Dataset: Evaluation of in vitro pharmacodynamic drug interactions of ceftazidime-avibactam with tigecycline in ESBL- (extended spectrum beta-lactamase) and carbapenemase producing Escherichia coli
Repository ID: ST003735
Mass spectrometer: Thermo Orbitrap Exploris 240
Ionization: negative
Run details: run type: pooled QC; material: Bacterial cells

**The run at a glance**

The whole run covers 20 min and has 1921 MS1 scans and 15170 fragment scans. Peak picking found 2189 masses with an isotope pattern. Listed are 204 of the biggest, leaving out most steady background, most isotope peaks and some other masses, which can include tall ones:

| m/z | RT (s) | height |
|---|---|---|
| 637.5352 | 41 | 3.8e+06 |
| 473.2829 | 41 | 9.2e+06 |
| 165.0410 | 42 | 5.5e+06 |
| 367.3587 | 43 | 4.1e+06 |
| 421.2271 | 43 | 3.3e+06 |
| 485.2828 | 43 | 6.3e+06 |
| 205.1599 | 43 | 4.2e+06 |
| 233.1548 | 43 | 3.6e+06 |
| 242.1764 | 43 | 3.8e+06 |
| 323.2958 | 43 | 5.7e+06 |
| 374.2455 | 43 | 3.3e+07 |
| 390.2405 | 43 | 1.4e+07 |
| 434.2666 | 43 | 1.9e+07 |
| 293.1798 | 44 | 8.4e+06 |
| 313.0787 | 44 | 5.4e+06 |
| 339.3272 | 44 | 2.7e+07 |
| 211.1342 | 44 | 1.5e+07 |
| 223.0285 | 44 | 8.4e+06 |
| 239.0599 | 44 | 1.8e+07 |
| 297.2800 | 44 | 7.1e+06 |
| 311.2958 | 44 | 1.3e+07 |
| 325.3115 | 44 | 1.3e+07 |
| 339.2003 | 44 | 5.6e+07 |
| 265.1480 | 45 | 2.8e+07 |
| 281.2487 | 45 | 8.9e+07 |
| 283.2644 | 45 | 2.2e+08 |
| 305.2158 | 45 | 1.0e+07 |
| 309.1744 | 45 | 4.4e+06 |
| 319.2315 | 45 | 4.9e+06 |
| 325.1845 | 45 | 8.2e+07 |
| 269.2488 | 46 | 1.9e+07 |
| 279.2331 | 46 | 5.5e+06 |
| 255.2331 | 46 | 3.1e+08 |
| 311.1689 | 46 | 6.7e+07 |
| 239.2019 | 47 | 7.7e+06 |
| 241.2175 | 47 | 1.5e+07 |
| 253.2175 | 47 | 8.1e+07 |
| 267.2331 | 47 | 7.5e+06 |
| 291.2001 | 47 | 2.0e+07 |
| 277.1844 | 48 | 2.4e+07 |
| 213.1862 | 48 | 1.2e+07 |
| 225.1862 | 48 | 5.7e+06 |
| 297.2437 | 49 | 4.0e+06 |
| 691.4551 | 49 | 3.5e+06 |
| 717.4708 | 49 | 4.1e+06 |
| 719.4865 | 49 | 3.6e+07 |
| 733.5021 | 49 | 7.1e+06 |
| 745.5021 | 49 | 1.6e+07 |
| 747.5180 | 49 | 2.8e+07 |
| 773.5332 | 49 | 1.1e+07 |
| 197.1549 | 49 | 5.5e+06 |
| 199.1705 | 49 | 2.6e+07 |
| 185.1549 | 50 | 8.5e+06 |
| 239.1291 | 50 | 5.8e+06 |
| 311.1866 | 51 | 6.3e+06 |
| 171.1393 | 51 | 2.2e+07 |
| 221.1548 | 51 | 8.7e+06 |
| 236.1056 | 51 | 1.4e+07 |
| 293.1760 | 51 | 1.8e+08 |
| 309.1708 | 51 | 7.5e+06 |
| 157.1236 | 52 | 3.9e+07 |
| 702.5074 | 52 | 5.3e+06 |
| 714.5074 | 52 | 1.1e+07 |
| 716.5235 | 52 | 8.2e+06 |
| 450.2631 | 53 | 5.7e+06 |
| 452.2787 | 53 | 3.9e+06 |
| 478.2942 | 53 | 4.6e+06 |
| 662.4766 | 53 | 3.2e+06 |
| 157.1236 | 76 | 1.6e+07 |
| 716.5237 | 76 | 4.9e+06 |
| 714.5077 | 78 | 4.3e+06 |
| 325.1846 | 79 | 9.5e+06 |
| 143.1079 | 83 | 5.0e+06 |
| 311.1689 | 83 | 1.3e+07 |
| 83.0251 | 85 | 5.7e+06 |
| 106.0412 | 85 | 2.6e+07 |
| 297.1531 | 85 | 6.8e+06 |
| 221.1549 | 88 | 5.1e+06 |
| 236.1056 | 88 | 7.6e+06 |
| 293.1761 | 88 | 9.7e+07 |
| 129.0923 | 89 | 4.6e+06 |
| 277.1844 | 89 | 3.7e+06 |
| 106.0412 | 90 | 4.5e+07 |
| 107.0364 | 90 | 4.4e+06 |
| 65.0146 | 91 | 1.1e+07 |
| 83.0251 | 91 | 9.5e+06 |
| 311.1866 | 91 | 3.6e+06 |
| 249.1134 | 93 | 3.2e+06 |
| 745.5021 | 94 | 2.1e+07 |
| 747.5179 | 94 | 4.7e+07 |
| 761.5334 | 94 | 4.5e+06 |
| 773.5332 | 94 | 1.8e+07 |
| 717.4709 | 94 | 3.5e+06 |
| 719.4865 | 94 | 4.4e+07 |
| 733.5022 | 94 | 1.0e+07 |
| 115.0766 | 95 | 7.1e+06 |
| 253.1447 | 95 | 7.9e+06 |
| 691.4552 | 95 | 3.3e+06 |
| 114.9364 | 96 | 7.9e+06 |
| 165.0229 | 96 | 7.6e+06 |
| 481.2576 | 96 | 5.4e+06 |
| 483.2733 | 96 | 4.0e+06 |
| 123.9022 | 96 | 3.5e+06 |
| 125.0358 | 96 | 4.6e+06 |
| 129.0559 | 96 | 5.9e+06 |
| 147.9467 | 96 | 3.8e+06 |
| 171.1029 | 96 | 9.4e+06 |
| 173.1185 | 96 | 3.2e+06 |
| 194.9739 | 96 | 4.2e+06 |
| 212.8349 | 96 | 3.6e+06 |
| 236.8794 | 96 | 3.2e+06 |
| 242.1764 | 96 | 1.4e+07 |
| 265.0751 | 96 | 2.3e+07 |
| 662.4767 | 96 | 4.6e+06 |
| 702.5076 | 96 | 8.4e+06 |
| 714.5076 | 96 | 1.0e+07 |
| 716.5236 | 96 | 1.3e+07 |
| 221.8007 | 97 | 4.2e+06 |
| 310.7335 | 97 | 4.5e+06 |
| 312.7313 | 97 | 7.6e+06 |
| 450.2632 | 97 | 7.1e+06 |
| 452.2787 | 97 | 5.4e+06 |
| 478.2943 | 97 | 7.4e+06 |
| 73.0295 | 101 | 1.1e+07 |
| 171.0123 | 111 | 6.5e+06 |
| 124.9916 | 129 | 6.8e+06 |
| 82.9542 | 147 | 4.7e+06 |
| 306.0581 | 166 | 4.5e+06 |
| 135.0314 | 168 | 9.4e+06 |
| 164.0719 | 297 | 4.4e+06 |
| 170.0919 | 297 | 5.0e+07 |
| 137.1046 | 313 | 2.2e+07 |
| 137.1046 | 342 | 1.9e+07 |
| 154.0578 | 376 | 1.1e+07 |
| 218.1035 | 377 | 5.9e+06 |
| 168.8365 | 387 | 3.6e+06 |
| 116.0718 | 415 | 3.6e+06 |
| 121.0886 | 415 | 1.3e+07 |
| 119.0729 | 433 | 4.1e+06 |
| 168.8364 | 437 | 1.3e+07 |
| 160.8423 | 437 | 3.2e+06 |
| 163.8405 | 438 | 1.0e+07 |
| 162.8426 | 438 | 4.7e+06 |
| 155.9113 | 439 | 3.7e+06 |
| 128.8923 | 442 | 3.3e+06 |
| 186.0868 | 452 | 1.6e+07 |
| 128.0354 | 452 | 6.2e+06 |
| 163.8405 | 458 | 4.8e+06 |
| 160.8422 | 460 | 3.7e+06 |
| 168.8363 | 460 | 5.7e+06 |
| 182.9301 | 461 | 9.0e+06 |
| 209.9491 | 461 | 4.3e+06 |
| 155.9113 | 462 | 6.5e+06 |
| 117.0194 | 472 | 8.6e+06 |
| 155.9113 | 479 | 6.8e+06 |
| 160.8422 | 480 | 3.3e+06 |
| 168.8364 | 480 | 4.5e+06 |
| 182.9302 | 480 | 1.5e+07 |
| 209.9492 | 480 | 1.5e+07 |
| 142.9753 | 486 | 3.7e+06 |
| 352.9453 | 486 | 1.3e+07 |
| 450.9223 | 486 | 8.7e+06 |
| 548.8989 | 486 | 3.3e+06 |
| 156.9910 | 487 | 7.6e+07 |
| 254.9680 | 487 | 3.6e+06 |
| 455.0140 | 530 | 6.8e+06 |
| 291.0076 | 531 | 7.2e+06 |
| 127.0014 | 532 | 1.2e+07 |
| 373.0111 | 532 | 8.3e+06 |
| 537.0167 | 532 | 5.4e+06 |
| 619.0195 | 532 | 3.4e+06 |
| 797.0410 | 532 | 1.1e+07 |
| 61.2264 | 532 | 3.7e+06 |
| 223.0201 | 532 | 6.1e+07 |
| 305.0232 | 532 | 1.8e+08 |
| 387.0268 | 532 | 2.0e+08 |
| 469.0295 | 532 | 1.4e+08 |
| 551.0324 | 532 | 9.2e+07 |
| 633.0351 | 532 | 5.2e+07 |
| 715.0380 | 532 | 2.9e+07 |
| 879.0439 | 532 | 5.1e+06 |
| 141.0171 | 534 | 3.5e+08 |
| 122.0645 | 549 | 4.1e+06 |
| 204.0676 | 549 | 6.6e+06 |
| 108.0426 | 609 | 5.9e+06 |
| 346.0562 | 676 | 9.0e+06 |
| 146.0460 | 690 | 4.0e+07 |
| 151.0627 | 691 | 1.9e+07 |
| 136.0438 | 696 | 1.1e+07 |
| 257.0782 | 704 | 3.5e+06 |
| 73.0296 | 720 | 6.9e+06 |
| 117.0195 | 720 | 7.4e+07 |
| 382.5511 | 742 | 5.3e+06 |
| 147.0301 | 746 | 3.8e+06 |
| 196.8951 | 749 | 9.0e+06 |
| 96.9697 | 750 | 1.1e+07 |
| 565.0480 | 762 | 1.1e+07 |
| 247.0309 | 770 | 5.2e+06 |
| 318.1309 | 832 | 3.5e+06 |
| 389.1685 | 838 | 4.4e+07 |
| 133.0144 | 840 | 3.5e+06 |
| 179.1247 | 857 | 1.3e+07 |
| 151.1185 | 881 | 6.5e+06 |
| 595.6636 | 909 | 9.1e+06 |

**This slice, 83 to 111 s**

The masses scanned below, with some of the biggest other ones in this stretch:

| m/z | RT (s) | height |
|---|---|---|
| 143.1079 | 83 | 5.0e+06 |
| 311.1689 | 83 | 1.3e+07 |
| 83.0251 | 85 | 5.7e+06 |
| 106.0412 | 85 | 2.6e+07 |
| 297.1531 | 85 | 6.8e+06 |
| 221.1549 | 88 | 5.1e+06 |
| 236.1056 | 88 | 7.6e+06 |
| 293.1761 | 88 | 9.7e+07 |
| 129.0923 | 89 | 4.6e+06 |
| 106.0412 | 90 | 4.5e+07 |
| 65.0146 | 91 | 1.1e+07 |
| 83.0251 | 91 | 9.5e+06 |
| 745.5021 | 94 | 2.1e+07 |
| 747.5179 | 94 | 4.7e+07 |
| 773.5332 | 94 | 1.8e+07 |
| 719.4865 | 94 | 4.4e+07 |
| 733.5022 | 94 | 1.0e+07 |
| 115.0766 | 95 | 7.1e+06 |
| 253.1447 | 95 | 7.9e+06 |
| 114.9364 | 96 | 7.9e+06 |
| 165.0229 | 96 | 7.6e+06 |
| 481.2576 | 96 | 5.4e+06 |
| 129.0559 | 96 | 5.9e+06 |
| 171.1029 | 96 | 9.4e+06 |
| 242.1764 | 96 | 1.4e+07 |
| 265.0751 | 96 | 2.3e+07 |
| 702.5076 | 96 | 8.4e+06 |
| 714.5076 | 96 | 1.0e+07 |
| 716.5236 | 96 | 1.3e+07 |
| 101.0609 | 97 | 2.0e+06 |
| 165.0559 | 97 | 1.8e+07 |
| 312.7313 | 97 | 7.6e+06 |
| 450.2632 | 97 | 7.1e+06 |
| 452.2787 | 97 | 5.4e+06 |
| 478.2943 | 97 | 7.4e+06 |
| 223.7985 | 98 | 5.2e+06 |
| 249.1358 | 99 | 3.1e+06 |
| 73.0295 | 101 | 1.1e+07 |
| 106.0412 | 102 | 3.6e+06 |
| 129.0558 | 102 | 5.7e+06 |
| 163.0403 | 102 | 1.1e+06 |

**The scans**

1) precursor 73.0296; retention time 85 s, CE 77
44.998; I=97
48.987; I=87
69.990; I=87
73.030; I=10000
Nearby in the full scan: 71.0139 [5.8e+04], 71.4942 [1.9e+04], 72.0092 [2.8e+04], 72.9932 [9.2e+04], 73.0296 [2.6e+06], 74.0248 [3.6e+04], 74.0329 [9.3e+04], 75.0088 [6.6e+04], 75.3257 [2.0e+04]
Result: Ion formula C3H5O2-; adduct and structure open.

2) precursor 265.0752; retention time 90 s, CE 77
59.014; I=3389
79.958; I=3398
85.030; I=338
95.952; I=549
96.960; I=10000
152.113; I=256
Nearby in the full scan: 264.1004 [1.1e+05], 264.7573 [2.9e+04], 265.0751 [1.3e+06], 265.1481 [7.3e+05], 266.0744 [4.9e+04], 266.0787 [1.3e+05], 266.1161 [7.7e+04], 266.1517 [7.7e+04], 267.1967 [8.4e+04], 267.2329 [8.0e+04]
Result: Tentative composition C10H17O6S-. (p = 0.72).
Peak assignments:
- 96.960 HO4S-
- 59.014 C2H3O2-

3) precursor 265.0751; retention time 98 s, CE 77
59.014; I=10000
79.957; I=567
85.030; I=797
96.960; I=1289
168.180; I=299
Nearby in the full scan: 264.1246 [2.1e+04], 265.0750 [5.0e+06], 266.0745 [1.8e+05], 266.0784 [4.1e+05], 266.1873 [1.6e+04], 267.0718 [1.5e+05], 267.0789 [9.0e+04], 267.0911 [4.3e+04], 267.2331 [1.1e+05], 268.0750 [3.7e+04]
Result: Likely formula C10H18O6S ([M-H]-, ion C10H17O6S-). This scan alone may not settle the call. (p = 0.72).
Peak assignments:
- 96.960 HO4S-
- 85.030 C4H5O2-
- 59.014 C2H3O2-

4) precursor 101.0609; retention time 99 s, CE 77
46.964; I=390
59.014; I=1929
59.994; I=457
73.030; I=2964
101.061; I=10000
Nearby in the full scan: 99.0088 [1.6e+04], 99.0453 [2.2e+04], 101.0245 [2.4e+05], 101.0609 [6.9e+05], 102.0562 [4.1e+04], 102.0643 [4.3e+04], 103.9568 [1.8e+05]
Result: Likely formula C5H10O2 ([M-H]-, ion C5H9O2-). (p = 0.89).
Chance of each structure for C5H10O2 [M-H]-:
- 0.37 2-methylcyclobutane-1,1-diol, CC1CCC1(O)O
- 0.14 Ethyl propionate, CCOC(=O)CC
- 0.03 Butyl formate, CCCCOC=O
- 0.46 something else
Peak assignments:
- 101.061 C5H9O2- (precursor)
- 73.030 C3H5O2-
- 59.014 C2H3O2-

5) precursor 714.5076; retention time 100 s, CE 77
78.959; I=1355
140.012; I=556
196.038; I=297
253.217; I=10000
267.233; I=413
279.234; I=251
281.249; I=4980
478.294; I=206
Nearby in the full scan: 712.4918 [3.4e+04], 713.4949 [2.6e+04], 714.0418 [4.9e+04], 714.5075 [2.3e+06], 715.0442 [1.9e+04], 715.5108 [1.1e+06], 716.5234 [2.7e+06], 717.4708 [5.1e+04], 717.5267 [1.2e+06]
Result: Lipid: PE 16:1_18:1 (C39H74NO8P, [M-H]-).
Peak assignments:
- 281.249 C18H33O2-
- 267.233 C17H31O2-
- 253.217 C16H29O2-
- 140.012 C2H7NO4P-
- 78.959 O3P-

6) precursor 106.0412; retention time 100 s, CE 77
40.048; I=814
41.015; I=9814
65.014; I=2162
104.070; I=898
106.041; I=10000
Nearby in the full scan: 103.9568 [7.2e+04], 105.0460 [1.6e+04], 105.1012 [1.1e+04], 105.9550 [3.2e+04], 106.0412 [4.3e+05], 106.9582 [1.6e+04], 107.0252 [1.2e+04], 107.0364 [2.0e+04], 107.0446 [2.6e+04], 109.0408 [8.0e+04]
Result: Likely formula C5H5N3 ([M-H]-, ion C5H4N3-). (p = 0.81).
Peak assignments:
- 106.041 C5H4N3- (precursor)
- 65.014 C3HN2-

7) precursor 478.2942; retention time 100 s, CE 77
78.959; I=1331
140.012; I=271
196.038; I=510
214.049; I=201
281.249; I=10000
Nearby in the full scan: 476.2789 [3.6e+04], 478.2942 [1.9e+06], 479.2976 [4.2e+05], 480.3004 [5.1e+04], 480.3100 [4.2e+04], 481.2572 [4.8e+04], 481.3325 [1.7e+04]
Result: Lipid: LPE 18:1 (C23H46NO7P, [M-H]-).
Peak assignments:
- 281.249 C18H33O2-
- 196.038 C5H11NO5P-
- 78.959 O3P-

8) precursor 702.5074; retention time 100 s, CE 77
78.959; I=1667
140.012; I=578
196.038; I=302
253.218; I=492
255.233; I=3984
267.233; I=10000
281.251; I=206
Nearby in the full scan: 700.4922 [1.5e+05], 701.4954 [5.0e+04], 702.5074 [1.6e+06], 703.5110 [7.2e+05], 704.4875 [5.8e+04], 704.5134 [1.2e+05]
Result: Lipid: PE 16:0_17:1 (C38H74NO8P, [M-H]-).
Peak assignments:
- 267.233 C17H31O2-
- 255.233 C16H31O2-
- 253.218 C16H29O2-
- 140.012 C2H7NO4P-
- 78.959 O3P-

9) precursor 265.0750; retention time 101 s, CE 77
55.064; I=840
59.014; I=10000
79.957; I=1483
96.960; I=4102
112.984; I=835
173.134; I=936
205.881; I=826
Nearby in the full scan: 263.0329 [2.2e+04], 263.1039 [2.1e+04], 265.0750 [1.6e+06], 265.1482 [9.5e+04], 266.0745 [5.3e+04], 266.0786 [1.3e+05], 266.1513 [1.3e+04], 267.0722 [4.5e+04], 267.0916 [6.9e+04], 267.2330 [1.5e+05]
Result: Likely formula C10H18O6S ([M-H]-, ion C10H17O6S-). This scan alone may not settle the call. (p = 0.70).
Peak assignments:
- 96.960 HO4S-
- 59.014 C2H3O2-

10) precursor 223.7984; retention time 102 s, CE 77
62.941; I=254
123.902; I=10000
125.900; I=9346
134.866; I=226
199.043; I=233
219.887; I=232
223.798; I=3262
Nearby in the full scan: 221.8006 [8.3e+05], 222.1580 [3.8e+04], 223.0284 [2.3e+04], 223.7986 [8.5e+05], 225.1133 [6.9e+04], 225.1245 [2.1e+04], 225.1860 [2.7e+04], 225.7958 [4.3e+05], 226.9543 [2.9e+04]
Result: Reads as inorganic or metal-containing ion. This scan alone may not settle the call. (p = 0.78)

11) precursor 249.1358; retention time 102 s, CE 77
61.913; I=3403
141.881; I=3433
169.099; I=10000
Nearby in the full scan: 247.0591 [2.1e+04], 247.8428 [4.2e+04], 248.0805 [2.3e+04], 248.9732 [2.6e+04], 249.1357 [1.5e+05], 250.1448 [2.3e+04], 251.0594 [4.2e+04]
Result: Tentative composition C12H17N4O2-. (p = 0.67).
Peak assignments:
- 169.099 C8H13N2O2-

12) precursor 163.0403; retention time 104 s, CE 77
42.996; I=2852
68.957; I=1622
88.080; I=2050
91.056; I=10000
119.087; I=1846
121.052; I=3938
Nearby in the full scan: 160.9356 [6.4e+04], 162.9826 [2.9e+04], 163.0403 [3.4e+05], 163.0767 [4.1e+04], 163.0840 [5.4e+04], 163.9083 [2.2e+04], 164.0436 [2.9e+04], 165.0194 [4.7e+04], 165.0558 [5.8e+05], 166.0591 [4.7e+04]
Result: [M-H]- of C9H8O3; best candidate, uncertain: Phenylpyruvic acid, O=C(O)C(=O)Cc1ccccc1. Much of the strong signal is not assigned to this ion.

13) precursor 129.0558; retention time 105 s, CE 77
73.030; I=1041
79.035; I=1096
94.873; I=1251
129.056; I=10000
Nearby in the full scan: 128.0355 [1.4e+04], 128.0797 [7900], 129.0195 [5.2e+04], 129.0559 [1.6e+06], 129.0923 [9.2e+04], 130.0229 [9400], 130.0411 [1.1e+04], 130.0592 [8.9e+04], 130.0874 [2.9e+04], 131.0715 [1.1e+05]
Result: Ion formula C6H9O3-; adduct and structure open.

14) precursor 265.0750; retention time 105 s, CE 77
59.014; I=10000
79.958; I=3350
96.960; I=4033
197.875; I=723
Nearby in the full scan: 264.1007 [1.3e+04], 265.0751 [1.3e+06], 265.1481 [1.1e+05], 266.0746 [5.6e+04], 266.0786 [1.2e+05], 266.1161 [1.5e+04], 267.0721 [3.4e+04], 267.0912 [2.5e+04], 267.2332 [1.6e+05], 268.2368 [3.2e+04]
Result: Tentative composition C10H17O6S-. This scan alone may not settle the call. (p = 0.89).
Peak assignments:
- 96.960 HO4S-
- 59.014 C2H3O2-

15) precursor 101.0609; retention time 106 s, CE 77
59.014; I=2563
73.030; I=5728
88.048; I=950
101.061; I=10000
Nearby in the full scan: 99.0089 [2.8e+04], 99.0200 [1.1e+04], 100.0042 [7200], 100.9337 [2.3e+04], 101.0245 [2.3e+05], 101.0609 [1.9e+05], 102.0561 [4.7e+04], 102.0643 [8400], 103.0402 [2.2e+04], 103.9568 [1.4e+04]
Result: Likely formula C5H10O2 ([M-H]-, ion C5H9O2-). (p = 0.89) The spectrum may be mixed.
Chance of each structure for C5H10O2 [M-H]-:
- 0.40 2-methylcyclobutane-1,1-diol, CC1CCC1(O)O
- 0.10 Pivalic acid, CC(C)(C)C(=O)O
- 0.50 something else
Peak assignments:
- 101.061 C5H9O2- (precursor)
- 73.030 C3H5O2-
- 59.014 C2H3O2-

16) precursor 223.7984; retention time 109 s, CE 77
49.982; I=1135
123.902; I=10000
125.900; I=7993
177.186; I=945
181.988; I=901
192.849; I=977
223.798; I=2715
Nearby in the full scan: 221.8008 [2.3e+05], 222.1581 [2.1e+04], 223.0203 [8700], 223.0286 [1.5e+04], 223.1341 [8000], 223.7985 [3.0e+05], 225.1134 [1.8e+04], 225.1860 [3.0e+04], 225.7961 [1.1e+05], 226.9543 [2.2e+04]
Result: Reads as inorganic or metal-containing ion. (p = 0.65)

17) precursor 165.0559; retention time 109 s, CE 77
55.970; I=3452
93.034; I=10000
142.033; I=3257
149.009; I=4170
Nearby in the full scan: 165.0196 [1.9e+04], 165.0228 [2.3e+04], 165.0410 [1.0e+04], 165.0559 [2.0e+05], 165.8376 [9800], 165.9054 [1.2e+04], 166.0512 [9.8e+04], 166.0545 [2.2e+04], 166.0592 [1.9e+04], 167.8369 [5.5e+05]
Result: Ion formula C9H9O3-; adduct and structure open. Much of the strong signal is not assigned to this ion.

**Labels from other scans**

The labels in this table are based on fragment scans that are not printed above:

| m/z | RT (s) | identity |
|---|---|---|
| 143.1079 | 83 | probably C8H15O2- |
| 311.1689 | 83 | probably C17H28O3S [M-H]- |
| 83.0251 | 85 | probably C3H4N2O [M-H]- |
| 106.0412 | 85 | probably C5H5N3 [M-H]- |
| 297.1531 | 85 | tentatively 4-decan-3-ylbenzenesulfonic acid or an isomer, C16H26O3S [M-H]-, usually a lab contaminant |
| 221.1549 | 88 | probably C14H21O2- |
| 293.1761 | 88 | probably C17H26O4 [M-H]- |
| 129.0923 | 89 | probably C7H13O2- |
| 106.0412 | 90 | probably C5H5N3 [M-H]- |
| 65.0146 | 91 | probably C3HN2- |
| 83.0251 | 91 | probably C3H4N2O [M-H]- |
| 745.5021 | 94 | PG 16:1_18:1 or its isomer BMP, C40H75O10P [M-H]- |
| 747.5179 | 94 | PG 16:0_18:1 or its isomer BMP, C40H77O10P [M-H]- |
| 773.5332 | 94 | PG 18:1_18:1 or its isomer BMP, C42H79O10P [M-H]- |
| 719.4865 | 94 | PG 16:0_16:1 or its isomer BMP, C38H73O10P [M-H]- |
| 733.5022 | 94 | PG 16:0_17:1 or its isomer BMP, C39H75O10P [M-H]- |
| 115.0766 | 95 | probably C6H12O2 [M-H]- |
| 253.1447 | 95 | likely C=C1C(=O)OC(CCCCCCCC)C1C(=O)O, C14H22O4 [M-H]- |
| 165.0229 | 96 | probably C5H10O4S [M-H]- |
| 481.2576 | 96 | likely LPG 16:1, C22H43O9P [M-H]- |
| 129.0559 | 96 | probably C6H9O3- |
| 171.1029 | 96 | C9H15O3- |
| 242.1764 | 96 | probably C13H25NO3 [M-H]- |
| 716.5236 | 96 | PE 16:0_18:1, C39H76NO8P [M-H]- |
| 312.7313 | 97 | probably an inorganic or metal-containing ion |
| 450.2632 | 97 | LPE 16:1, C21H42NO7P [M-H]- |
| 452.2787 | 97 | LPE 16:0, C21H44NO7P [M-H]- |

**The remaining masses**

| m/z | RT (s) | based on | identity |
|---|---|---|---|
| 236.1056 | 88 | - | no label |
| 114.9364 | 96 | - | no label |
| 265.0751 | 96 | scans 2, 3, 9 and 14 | probably C10H18O6S [M-H]- |
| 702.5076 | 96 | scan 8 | PE 16:0_17:1, C38H74NO8P [M-H]- |
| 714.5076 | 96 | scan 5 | PE 16:1_18:1, C39H74NO8P [M-H]- |
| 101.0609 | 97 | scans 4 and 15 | probably C5H10O2 [M-H]- |
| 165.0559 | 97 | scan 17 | probably C9H9O3- (the spectrum may be mixed) |
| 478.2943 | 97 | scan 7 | LPE 18:1, C23H46NO7P [M-H]- |
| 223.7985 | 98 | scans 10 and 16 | probably an inorganic or metal-containing ion |
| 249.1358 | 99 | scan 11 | tentatively C12H17N4O2- |
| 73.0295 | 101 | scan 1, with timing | C3H5O2-, probably an in-source fragment of the molecule that gives 129.0558 (C6H9O3-) |
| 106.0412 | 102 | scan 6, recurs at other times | probably C5H5N3 [M-H]- (perhaps background, or a peak's tail) |
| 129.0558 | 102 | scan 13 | probably C6H9O3- |
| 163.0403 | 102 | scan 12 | tentatively Phenylpyruvic acid, C9H8O3 [M-H]- (the spectrum may be mixed) |